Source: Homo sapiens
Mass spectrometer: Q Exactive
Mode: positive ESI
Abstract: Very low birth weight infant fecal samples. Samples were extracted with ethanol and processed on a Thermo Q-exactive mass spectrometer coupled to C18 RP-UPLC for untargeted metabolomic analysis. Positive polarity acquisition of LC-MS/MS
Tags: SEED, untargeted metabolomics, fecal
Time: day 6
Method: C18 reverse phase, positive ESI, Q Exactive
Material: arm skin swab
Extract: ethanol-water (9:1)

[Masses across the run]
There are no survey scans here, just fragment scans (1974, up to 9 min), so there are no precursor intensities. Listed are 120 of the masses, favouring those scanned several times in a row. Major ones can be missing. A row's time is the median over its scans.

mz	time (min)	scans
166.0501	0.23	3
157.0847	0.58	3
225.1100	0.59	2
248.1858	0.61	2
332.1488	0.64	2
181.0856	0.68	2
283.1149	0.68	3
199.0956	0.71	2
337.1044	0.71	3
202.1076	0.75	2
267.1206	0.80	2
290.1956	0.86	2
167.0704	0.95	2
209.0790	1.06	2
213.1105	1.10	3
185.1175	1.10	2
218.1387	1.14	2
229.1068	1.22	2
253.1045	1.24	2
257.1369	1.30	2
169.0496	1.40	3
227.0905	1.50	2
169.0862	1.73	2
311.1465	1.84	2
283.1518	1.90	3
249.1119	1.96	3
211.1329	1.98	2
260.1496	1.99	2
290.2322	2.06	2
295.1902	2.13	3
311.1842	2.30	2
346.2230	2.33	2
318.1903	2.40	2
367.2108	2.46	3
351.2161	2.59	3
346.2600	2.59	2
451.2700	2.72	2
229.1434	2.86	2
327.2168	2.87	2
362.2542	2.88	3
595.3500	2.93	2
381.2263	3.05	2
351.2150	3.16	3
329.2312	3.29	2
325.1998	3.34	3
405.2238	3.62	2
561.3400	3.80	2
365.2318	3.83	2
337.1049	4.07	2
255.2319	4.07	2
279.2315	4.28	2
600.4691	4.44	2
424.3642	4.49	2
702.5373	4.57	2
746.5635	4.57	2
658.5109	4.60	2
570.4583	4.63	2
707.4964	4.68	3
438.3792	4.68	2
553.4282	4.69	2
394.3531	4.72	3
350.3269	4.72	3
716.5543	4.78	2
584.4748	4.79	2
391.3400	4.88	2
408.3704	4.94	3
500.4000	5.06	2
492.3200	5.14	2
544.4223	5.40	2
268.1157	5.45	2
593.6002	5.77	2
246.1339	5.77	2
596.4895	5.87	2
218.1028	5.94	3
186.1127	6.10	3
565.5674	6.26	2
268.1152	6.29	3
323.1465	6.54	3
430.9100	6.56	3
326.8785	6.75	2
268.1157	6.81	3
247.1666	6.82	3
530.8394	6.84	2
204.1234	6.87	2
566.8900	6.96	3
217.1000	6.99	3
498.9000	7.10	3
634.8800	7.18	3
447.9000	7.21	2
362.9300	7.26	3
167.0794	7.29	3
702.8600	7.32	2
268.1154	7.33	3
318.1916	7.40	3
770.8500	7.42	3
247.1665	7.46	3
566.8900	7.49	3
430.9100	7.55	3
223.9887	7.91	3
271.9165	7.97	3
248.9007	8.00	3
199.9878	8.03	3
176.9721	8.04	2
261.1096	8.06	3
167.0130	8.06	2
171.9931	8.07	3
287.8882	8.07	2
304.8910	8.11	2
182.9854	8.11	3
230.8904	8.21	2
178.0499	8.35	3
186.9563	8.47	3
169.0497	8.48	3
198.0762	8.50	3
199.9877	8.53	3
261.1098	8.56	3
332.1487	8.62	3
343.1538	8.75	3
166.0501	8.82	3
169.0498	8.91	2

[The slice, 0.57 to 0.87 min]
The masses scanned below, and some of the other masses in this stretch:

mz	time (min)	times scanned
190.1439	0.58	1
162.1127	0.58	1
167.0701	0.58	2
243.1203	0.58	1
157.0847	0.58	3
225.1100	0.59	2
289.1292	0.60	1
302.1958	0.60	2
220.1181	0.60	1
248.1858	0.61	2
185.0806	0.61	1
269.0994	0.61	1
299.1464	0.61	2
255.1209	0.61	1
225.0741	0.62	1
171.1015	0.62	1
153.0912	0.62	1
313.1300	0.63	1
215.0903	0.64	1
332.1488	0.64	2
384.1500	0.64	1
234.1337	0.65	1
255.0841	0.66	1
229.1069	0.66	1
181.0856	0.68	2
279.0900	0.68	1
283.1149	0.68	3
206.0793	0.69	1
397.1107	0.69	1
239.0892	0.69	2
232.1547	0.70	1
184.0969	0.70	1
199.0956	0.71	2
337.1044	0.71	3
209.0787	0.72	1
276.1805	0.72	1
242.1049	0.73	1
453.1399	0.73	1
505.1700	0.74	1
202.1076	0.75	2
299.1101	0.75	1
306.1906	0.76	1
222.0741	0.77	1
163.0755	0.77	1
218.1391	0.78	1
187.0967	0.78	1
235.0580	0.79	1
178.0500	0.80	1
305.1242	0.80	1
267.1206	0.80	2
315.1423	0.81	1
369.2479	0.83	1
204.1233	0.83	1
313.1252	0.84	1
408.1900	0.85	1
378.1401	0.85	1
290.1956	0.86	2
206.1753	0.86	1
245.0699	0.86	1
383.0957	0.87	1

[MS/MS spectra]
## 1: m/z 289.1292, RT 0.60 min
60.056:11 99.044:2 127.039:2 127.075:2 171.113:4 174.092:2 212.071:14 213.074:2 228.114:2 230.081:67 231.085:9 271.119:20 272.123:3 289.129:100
Likely formula C14H16N4O3 ([M+H]+, ion C14H17N4O3+). A better scan would help confirm this.
Annotated peaks:
- 212.071: C13H10NO2+
- 230.081: C13H12NO3+
- 271.119: C14H15N4O2+
- 289.129: C14H17N4O3+ precursor
Possible structures for C14H16N4O3 [M+H]+ (probability):
- 0.25 Piromidic acid, CCn1cc(C(=O)O)c(=O)c2cnc(N3CCCC3)nc21
- 0.75 something else

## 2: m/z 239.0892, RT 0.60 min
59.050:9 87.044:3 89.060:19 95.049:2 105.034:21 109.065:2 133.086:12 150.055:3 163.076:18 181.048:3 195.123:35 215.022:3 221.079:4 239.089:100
Best ion formula, uncertain: C10H16NaO5+. A better scan would help confirm this.
Annotated peaks:
- 59.050: C3H7O+
- 87.044: C4H7O2+
- 89.060: C4H9O2+
- 95.049: C6H7O+
- 105.034: C7H5O+
- 109.065: C7H9O+
- 133.086: C6H13O3+
- 163.076: C10H11O2+
- 181.048: C7H10NaO4+
- 221.079: C10H14NaO4+
- 239.089: C10H16NaO5+ precursor

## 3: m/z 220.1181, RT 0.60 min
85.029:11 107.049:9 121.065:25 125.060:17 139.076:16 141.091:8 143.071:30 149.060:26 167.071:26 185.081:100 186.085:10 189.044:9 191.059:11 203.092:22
Likely formula C9H14O5 ([M+NH4]+, ion C9H18NO5+).
Annotated peaks:
- 85.029: C4H5O2+
- 107.049: C7H7O+
- 121.065: C8H9O+
- 125.060: C7H9O2+
- 139.076: C8H11O2+
- 141.091: C8H13O2+
- 143.071: C7H11O3+
- 149.060: C9H9O2+
- 167.071: C9H11O3+
- 185.081: C9H13O4+
- 203.092: C9H15O5+
Possible structures for C9H14O5 [M+NH4]+ (probability):
- 0.04 3-hydroxy-4-(6-oxooxan-2-yl)butanoic acid, O=C(O)CC(O)CC1CCCC(=O)O1
- 0.04 4-oxononanedioic acid, O=C(O)CCCCC(=O)CCC(=O)O
- 0.03 O=C(O)CCC1CCC(CC(=O)O)O1 (in silico)
- 0.89 something else

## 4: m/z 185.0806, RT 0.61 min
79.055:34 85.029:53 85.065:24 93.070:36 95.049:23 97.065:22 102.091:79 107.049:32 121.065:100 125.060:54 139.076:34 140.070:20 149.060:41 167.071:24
Appears at about the same time as scan 3, and the two masses fit one molecule, C9H14O5, as [M+NH4]+ there and [M+H-H2O]+ here. So this ion is probably C9H13O4+.
Annotated peaks:
- 79.055: C6H7+
- 85.029: C4H5O2+
- 85.065: C5H9O+
- 93.070: C7H9+
- 95.049: C6H7O+
- 97.065: C6H9O+
- 107.049: C7H7O+
- 121.065: C8H9O+
- 125.060: C7H9O2+
- 139.076: C8H11O2+
- 149.060: C9H9O2+
- 167.071: C9H11O3+

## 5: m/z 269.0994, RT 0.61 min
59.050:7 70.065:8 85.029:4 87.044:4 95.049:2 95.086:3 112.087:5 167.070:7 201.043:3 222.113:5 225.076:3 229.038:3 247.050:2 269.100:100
Fragments with one fitting formula: 95.086 C7H11+, 87.044 C4H7O2+, 85.029 C4H5O2+, 70.065 C4H8N+, 59.050 C3H7O+. Commonly read as 70.065 (proline immonium), though other structures fit.

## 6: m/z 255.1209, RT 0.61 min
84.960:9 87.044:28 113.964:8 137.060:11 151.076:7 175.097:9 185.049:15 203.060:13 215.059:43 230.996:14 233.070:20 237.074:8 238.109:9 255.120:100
Best ion formula, uncertain: C11H20NaO5+.

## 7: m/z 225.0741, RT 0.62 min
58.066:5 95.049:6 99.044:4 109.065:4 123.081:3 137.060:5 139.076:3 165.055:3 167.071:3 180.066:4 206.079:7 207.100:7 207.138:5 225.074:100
Elutes with scan 3, and the two masses fit one molecule, C9H14O5, as [M+NH4]+ there and [M+Na]+ here. Going by this scan only: Fragments with one fitting formula: 58.066 C3H8N+.

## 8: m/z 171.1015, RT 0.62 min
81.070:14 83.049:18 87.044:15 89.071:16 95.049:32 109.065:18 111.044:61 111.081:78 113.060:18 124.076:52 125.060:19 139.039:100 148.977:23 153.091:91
Likely formula C9H14O3 ([M+H]+, ion C9H15O3+).
Annotated peaks:
- 81.070: C6H9+
- 83.049: C5H7O+
- 87.044: C4H7O2+
- 95.049: C6H7O+
- 109.065: C7H9O+
- 111.044: C6H7O2+
- 111.081: C7H11O+
- 113.060: C6H9O2+
- 125.060: C7H9O2+
- 153.091: C9H13O2+

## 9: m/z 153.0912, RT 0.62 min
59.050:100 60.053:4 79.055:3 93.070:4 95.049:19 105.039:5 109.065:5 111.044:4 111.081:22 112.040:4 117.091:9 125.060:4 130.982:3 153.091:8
Comes out with scan 8, and the two masses fit one molecule, C9H14O3, as [M+H]+ there and [M+H-H2O]+ here. That would make the ion C9H13O2+.
Annotated peaks:
- 59.050: C3H7O+
- 95.049: C6H7O+
- 109.065: C7H9O+
- 111.081: C7H11O+
- 153.091: C9H13O2+ precursor

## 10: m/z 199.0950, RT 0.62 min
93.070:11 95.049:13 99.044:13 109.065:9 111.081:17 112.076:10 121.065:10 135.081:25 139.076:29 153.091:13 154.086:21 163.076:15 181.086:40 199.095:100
Fragments with one fitting formula: 93.070 C7H9+.

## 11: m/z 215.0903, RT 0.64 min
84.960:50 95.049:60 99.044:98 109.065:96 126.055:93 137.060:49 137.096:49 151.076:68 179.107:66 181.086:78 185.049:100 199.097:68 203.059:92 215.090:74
Likely formula C10H14O5 ([M+H]+, ion C10H15O5+). A better scan would help confirm this.
Annotated peaks:
- 95.049: C6H7O+
- 99.044: C5H7O2+
- 109.065: C7H9O+
- 137.060: C8H9O2+
- 137.096: C9H13O+
- 151.076: C9H11O2+
- 215.090: C10H15O5+ precursor

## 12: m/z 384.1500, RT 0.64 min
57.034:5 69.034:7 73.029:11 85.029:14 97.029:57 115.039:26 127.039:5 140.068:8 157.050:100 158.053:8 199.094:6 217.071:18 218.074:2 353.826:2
Likely formula C14H22O11 ([M+NH4]+, ion C14H26NO11+). Likely class: Organooxygen compounds.
Annotated peaks:
- 57.034: C3H5O+
- 69.034: C4H5O+
- 73.029: C3H5O2+
- 85.029: C4H5O2+
- 97.029: C5H5O2+
- 115.039: C5H7O3+
- 127.039: C6H7O3+
- 157.050: C7H9O4+
- 217.071: C9H13O6+

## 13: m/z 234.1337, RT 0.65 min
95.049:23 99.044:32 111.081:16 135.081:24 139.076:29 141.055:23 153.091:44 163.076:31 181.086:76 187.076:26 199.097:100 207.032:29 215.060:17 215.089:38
Likely formula C10H16O5 ([M+NH4]+, ion C10H20NO5+).
Annotated peaks:
- 95.049: C6H7O+
- 99.044: C5H7O2+
- 111.081: C7H11O+
- 135.081: C9H11O+
- 139.076: C8H11O2+
- 141.055: C7H9O3+
- 153.091: C9H13O2+
- 163.076: C10H11O2+
- 181.086: C10H13O3+
- 199.097: C10H15O4+

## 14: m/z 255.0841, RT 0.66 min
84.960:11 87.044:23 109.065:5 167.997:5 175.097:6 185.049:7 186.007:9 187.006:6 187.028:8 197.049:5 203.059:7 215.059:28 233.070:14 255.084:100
Probably not a sample metabolite as such: calcium adduct ion, CaC10H19N2OS+.

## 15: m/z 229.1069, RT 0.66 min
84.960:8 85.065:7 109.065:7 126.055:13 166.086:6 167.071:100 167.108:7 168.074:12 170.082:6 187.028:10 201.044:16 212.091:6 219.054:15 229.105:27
Likely formula C11H16O5 ([M+H]+, ion C11H17O5+). A better scan would help confirm this.
Annotated peaks:
- 85.065: C5H9O+
- 109.065: C7H9O+
- 167.071: C9H11O3+
- 167.108: C10H15O2+
- 229.105: C11H17O5+ precursor

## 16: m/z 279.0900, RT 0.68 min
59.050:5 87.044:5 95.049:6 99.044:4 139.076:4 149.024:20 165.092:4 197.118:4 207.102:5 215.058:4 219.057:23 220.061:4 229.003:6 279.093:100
Fragments with one fitting formula: 87.044 C4H7O2+, 59.050 C3H7O+.

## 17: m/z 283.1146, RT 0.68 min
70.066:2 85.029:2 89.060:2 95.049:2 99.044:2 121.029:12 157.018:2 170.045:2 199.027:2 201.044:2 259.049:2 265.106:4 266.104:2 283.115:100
Fragments with one fitting formula: 89.060 C4H9O2+, 85.029 C4H5O2+, 70.066 C4H8N+. Commonly read as 89.060 (polyethylene glycol unit), though other structures fit.

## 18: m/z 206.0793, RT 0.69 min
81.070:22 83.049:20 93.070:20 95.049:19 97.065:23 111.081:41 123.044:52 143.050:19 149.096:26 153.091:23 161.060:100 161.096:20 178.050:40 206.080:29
The ion is C9H13NNaO3+. Another ion of the same compound would help confirm this.
Annotated peaks:
- 81.070: C6H9+
- 83.049: C5H7O+
- 93.070: C7H9+
- 95.049: C6H7O+
- 97.065: C6H9O+
- 111.081: C7H11O+
- 123.044: C7H7O2+
- 153.091: C9H13O2+
- 206.080: C9H13NNaO3+ precursor

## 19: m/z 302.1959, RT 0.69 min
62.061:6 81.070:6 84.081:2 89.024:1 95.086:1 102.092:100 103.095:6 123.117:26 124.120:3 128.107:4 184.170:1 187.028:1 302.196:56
[M+H]+ of C15H27NO5; best candidate, uncertain: CC1(C)CC(OC(=O)CCC(=O)O)CC(C)(C)N1CCO.
Annotated peaks:
- 62.061: C2H8NO+
- 81.070: C6H9+
- 102.092: C5H12NO+
- 123.117: C9H15+
- 302.196: C15H28NO5+ precursor
Possible structures for C15H27NO5 [M+H]+ (probability):
- 0.66 CC1(C)CC(OC(=O)CCC(=O)O)CC(C)(C)N1CCO
- 0.05 CC1(C)CC(O)CC(C)(C)N1CCOC(=O)CCC(=O)O
- 0.04 CCON1C(C)(C)CC(OC(=O)CCC(=O)O)CC1(C)C
- 0.03 CC(O)N1C(C)(C)CC(OC(=O)CCC(=O)O)CC1(C)C
- 0.22 something else

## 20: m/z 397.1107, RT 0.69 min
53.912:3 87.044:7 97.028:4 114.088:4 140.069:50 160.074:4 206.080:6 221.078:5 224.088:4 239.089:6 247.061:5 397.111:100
Best ion formula, uncertain: C16H22NaO10+. A better scan would help confirm this.

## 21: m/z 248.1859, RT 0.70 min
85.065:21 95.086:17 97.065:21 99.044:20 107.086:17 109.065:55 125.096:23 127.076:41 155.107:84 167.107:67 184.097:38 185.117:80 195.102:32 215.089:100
Likely formula C12H22O4 ([M+NH4]+, ion C12H26NO4+).
Annotated peaks:
- 85.065: C5H9O+
- 95.086: C7H11+
- 97.065: C6H9O+
- 99.044: C5H7O2+
- 107.086: C8H11+
- 109.065: C7H9O+
- 127.076: C7H11O2+
- 155.107: C9H15O2+
- 167.107: C10H15O2+
- 185.117: C10H17O3+

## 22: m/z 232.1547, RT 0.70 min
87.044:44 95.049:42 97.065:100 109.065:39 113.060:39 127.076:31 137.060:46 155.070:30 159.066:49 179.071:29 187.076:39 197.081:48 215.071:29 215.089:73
Best ion formula, uncertain: C11H22NO4+.
Annotated peaks:
- 87.044: C4H7O2+
- 95.049: C6H7O+
- 97.065: C6H9O+
- 109.065: C7H9O+
- 113.060: C6H9O2+
- 127.076: C7H11O2+
- 137.060: C8H9O2+
- 155.070: C8H11O3+
- 159.066: C7H11O4+

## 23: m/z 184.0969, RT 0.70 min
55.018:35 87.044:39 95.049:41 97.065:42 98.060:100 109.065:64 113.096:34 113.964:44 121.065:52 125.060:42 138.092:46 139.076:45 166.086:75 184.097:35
The ion is C9H14NO3+.
Annotated peaks:
- 55.018: C3H3O+
- 87.044: C4H7O2+
- 95.049: C6H7O+
- 97.065: C6H9O+
- 98.060: C5H8NO+
- 109.065: C7H9O+
- 113.096: C7H13O+
- 121.065: C8H9O+
- 125.060: C7H9O2+
- 138.092: C8H12NO+
- 139.076: C8H11O2+
- 166.086: C9H12NO2+
- 184.097: C9H14NO3+ precursor

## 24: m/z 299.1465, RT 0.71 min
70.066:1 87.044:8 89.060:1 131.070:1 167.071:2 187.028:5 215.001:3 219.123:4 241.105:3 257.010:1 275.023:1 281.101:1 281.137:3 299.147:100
Mass differences fit H2O to 281.137. Fragments with one fitting formula: 89.060 C4H9O2+, 87.044 C4H7O2+, 70.066 C4H8N+.

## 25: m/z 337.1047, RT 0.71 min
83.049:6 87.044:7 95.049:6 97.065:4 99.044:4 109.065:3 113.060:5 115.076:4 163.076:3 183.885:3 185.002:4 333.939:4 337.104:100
[M+Na]+ of C18H18O5, probably Diethylene glycol dibenzoate, O=C(OCCOCCOC(=O)c1ccccc1)c1ccccc1. Another ion of the same compound would help confirm this.
Annotated peaks:
- 83.049: C5H7O+
- 87.044: C4H7O2+
- 95.049: C6H7O+
- 97.065: C6H9O+
- 99.044: C5H7O2+
- 109.065: C7H9O+
- 113.060: C6H9O2+
- 115.076: C6H11O2+
- 163.076: C10H11O2+
- 337.104: C18H18NaO5+ precursor

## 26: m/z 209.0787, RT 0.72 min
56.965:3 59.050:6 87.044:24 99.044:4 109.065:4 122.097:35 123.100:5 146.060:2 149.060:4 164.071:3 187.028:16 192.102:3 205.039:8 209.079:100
The ion is C9H14NaO4+. Another ion of the same compound would help confirm this.

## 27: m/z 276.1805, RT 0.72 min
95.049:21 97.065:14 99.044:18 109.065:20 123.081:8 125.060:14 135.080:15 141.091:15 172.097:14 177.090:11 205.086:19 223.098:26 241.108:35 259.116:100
Best ion formula, uncertain: C13H26NO5+. Another ion of the same compound would help confirm this.

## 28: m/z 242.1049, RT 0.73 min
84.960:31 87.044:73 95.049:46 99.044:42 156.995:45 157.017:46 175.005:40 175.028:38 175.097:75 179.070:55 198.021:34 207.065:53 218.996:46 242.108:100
Unassigned.

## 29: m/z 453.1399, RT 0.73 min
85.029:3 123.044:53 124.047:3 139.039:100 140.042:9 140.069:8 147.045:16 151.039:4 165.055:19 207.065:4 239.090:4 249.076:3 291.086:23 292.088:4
Likely formula C21H24O11 ([M+H]+, ion C21H25O11+).
Annotated peaks:
- 123.044: C7H7O2+
- 139.039: C7H7O3+
- 147.045: C9H7O2+
- 165.055: C9H9O3+
- 207.065: C11H11O4+
- 239.090: C12H15O5+
- 291.086: C15H15O6+
Possible structures for C21H24O11 [M+H]+ (probability):
- 0.50 Catechin 7-O-glucopyranoside, OCC1OC(Oc2cc(O)c3c(c2)OC(c2ccc(O)c(O)c2)C(O)C3)C(O)C(O)C1O
- 0.17 Catechin-5-O-glucoside, OCC1OC(Oc2cc(O)cc3c2CC(O)C(c2ccc(O)c(O)c2)O3)C(O)C(O)C1O
- 0.07 Catechin 4'-O-glucopyranoside, OCC1OC(Oc2ccc(C3Oc4cc(O)cc(O)c4CC3O)cc2O)C(O)C(O)C1O
- 0.05 Catechin 3'-glucoside, OCC1OC(Oc2cc(C3Oc4cc(O)cc(O)c4CC3O)ccc2O)C(O)C(O)C1O
- 0.21 something else

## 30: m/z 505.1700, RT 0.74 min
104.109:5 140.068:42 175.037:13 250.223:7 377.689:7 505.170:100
Best ion formula, uncertain: C23H30NaO11+. A better scan would help confirm this.

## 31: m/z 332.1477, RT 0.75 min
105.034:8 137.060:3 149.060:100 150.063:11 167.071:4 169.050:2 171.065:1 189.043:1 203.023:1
Comes out with scan 25, and together they fit one molecule, C18H18O5, as [M+Na]+ there and [M+NH4]+ here. [M+NH4]+ of C18H18O5; best candidate, uncertain: Diethylene glycol dibenzoate, O=C(OCCOCCOC(=O)c1ccccc1)c1ccccc1. Likely class: Benzene and substituted derivatives.
Annotated peaks:
- 105.034: C7H5O+
- 149.060: C9H9O2+
Possible structures for C18H18O5 [M+NH4]+ (probability):
- 0.70 Diethylene glycol dibenzoate, O=C(OCCOCCOC(=O)c1ccccc1)c1ccccc1
- 0.30 something else

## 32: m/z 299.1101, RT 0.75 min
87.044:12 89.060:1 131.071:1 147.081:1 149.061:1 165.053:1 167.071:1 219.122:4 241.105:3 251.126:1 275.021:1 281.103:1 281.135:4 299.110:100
Best ion formula, uncertain: C12H20NaO7+. A better scan would help confirm this.
Annotated peaks:
- 87.044: C4H7O2+
- 89.060: C4H9O2+
- 131.071: C6H11O3+
- 147.081: C10H11O+
- 165.053: C7H10NaO3+
- 167.071: C9H11O3+
- 219.122: C10H19O5+
- 241.105: C10H18NaO5+
- 299.110: C12H20NaO7+ precursor
Possible structures for C12H20O7 [M+Na]+ (probability):
- 0.24 Triethyl citrate, CCOC(=O)CC(O)(CC(=O)OCC)C(=O)OCC
- 0.03 3R-[3R-(3R-Hydroxybutyryloxy)-butyryloxy)buteric acid, CC(O)CC(=O)OC(C)CC(=O)OC(C)CC(=O)O
- 0.73 something else

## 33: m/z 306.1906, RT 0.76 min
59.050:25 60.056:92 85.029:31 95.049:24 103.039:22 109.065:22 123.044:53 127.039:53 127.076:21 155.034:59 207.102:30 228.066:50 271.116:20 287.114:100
Best ion formula, uncertain: C14H28NO6+. A better scan would help confirm this.
Annotated peaks:
- 59.050: C3H7O+
- 85.029: C4H5O2+
- 95.049: C6H7O+
- 103.039: C4H7O3+
- 109.065: C7H9O+
- 123.044: C7H7O2+
- 127.039: C6H7O3+
- 127.076: C7H11O2+
- 155.034: C7H7O4+
- 207.102: C12H15O3+

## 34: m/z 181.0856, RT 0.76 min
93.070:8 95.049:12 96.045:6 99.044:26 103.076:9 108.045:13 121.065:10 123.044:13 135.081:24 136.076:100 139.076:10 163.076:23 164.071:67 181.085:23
Elutes with scan 13, and the two masses fit one molecule, C10H16O5, as [M+NH4]+ there and [M+H-2H2O]+ here. That would make the ion C10H13O3+.

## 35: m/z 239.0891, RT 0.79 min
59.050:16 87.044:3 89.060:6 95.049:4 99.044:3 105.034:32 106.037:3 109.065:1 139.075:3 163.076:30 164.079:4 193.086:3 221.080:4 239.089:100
Elutes with scan 13, and together they fit one molecule, C10H16O5, as [M+NH4]+ there and [M+Na]+ here. That would make the ion C10H16NaO5+.
Annotated peaks:
- 59.050: C3H7O+
- 87.044: C4H7O2+
- 89.060: C4H9O2+
- 95.049: C6H7O+
- 99.044: C5H7O2+
- 105.034: C7H5O+
- 109.065: C7H9O+
- 139.075: C8H11O2+
- 163.076: C10H11O2+
- 221.080: C10H14NaO4+
- 239.089: C10H16NaO5+ precursor

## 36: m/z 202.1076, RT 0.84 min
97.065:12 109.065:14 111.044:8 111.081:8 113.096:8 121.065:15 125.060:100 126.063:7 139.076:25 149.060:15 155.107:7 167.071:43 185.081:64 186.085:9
The ion is C9H16NO4+.
Annotated peaks:
- 97.065: C6H9O+
- 109.065: C7H9O+
- 111.044: C6H7O2+
- 111.081: C7H11O+
- 113.096: C7H13O+
- 121.065: C8H9O+
- 125.060: C7H9O2+
- 139.076: C8H11O2+
- 149.060: C9H9O2+
- 167.071: C9H11O3+
- 185.081: C9H13O4+

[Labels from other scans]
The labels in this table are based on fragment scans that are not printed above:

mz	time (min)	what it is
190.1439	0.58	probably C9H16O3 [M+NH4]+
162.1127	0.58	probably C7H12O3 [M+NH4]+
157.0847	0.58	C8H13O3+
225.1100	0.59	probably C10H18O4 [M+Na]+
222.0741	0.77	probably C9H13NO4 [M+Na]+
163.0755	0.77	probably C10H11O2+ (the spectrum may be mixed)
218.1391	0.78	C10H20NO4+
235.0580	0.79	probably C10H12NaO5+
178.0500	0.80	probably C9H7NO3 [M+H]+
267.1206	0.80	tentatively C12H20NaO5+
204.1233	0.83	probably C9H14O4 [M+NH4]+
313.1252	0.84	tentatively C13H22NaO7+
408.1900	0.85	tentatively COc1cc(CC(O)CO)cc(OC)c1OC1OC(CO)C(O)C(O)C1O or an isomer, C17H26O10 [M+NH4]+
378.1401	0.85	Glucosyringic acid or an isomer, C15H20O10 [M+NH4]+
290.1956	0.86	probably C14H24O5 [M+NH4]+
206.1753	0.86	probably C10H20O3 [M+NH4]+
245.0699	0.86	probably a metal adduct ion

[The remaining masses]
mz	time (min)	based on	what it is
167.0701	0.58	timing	probably [M+H-2H2O]+ of the molecule that gives 220.1181 (C9H14O5)
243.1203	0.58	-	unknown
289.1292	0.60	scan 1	probably C14H16N4O3 [M+H]+
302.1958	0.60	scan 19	tentatively CC1(C)CC(OC(=O)CCC(=O)O)CC(C)(C)N1CCO, C15H27NO5 [M+H]+, usually a lab contaminant
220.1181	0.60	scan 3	probably C9H14O5 [M+NH4]+
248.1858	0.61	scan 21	probably C12H22O4 [M+NH4]+
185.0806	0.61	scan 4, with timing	probably [M+H-H2O]+ of the molecule that gives 220.1181 (C9H14O5)
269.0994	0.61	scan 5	unknown
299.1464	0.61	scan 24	unknown
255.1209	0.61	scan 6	tentatively C11H20NaO5+
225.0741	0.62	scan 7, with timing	probably [M+Na]+ of the molecule that gives 220.1181 (C9H14O5)
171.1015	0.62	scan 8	probably C9H14O3 [M+H]+
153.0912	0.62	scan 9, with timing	probably [M+H-H2O]+ of the molecule that gives 171.1015 (C9H14O3)
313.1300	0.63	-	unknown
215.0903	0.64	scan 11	probably C10H14O5 [M+H]+
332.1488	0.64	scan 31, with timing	probably [M+NH4]+ of the molecule that gives 337.1044 (likely Diethylene glycol dibenzoate), usually a lab contaminant
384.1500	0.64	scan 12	probably C14H22O11 [M+NH4]+
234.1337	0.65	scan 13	probably C10H16O5 [M+NH4]+
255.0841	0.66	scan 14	probably a calcium adduct ion
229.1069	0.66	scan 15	probably C11H16O5 [M+H]+
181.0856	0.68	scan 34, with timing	probably [M+H-2H2O]+ of the molecule that gives 234.1337 (C10H16O5)
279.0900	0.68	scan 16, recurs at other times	unknown (perhaps background, or a peak's tail)
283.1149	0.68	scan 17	unknown
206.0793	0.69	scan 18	probably C9H13NNaO3+
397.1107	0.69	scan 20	tentatively C16H22NaO10+
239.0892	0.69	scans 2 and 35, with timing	probably [M+Na]+ of the molecule that gives 234.1337 (C10H16O5)
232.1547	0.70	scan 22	tentatively C11H22NO4+
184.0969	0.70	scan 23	C9H14NO3+
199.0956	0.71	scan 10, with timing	probably [M+H-H2O]+ of the molecule that gives 234.1337 (C10H16O5)
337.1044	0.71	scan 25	likely Diethylene glycol dibenzoate, C18H18O5 [M+Na]+, usually a lab contaminant
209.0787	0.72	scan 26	probably C9H14NaO4+
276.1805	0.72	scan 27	tentatively C13H26NO5+
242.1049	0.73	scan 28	unknown
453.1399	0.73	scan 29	probably C21H24O11 [M+H]+
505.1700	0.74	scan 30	tentatively C23H30NaO11+
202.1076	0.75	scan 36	C9H16NO4+
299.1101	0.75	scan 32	tentatively C12H20NaO7+
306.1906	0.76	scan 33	tentatively C14H28NO6+
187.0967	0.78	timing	probably [M+H]+ of the molecule that gives 204.1233 (C9H14O4)
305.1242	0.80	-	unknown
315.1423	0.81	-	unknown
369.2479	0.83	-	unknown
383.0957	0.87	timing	probably [M+Na]+ of the molecule that gives 378.1401 (Glucosyringic acid or an isomer)

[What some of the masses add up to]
- At 0.60 min, 4 masses probably come from one molecule, C9H14O5: 220.1181 [M+NH4]+, 225.0741 [M+Na]+, 185.0806 [M+H-H2O]+ and 167.0701 [M+H-2H2O]+.
- At 0.62 min, 2 masses probably come from one molecule, C9H14O3: 171.1015 [M+H]+ and 153.0912 [M+H-H2O]+.
- At 0.65 min, 4 masses probably come from one molecule, C10H16O5: 234.1337 [M+NH4]+, 239.0892 [M+Na]+, 199.0956 [M+H-H2O]+ and 181.0856 [M+H-2H2O]+.
- At 0.71 min, 2 masses probably come from one molecule, likely Diethylene glycol dibenzoate (C18H18O5), usually a lab contaminant: 337.1044 [M+Na]+ and 332.1488 [M+NH4]+.
- At 0.83 min, 2 masses probably come from one molecule, C9H14O4: 204.1233 [M+NH4]+ and 187.0967 [M+H]+.
- At 0.85 min, 2 masses probably come from one molecule, Glucosyringic acid or an isomer (C15H20O10): 378.1401 [M+NH4]+ and 383.0957 [M+Na]+.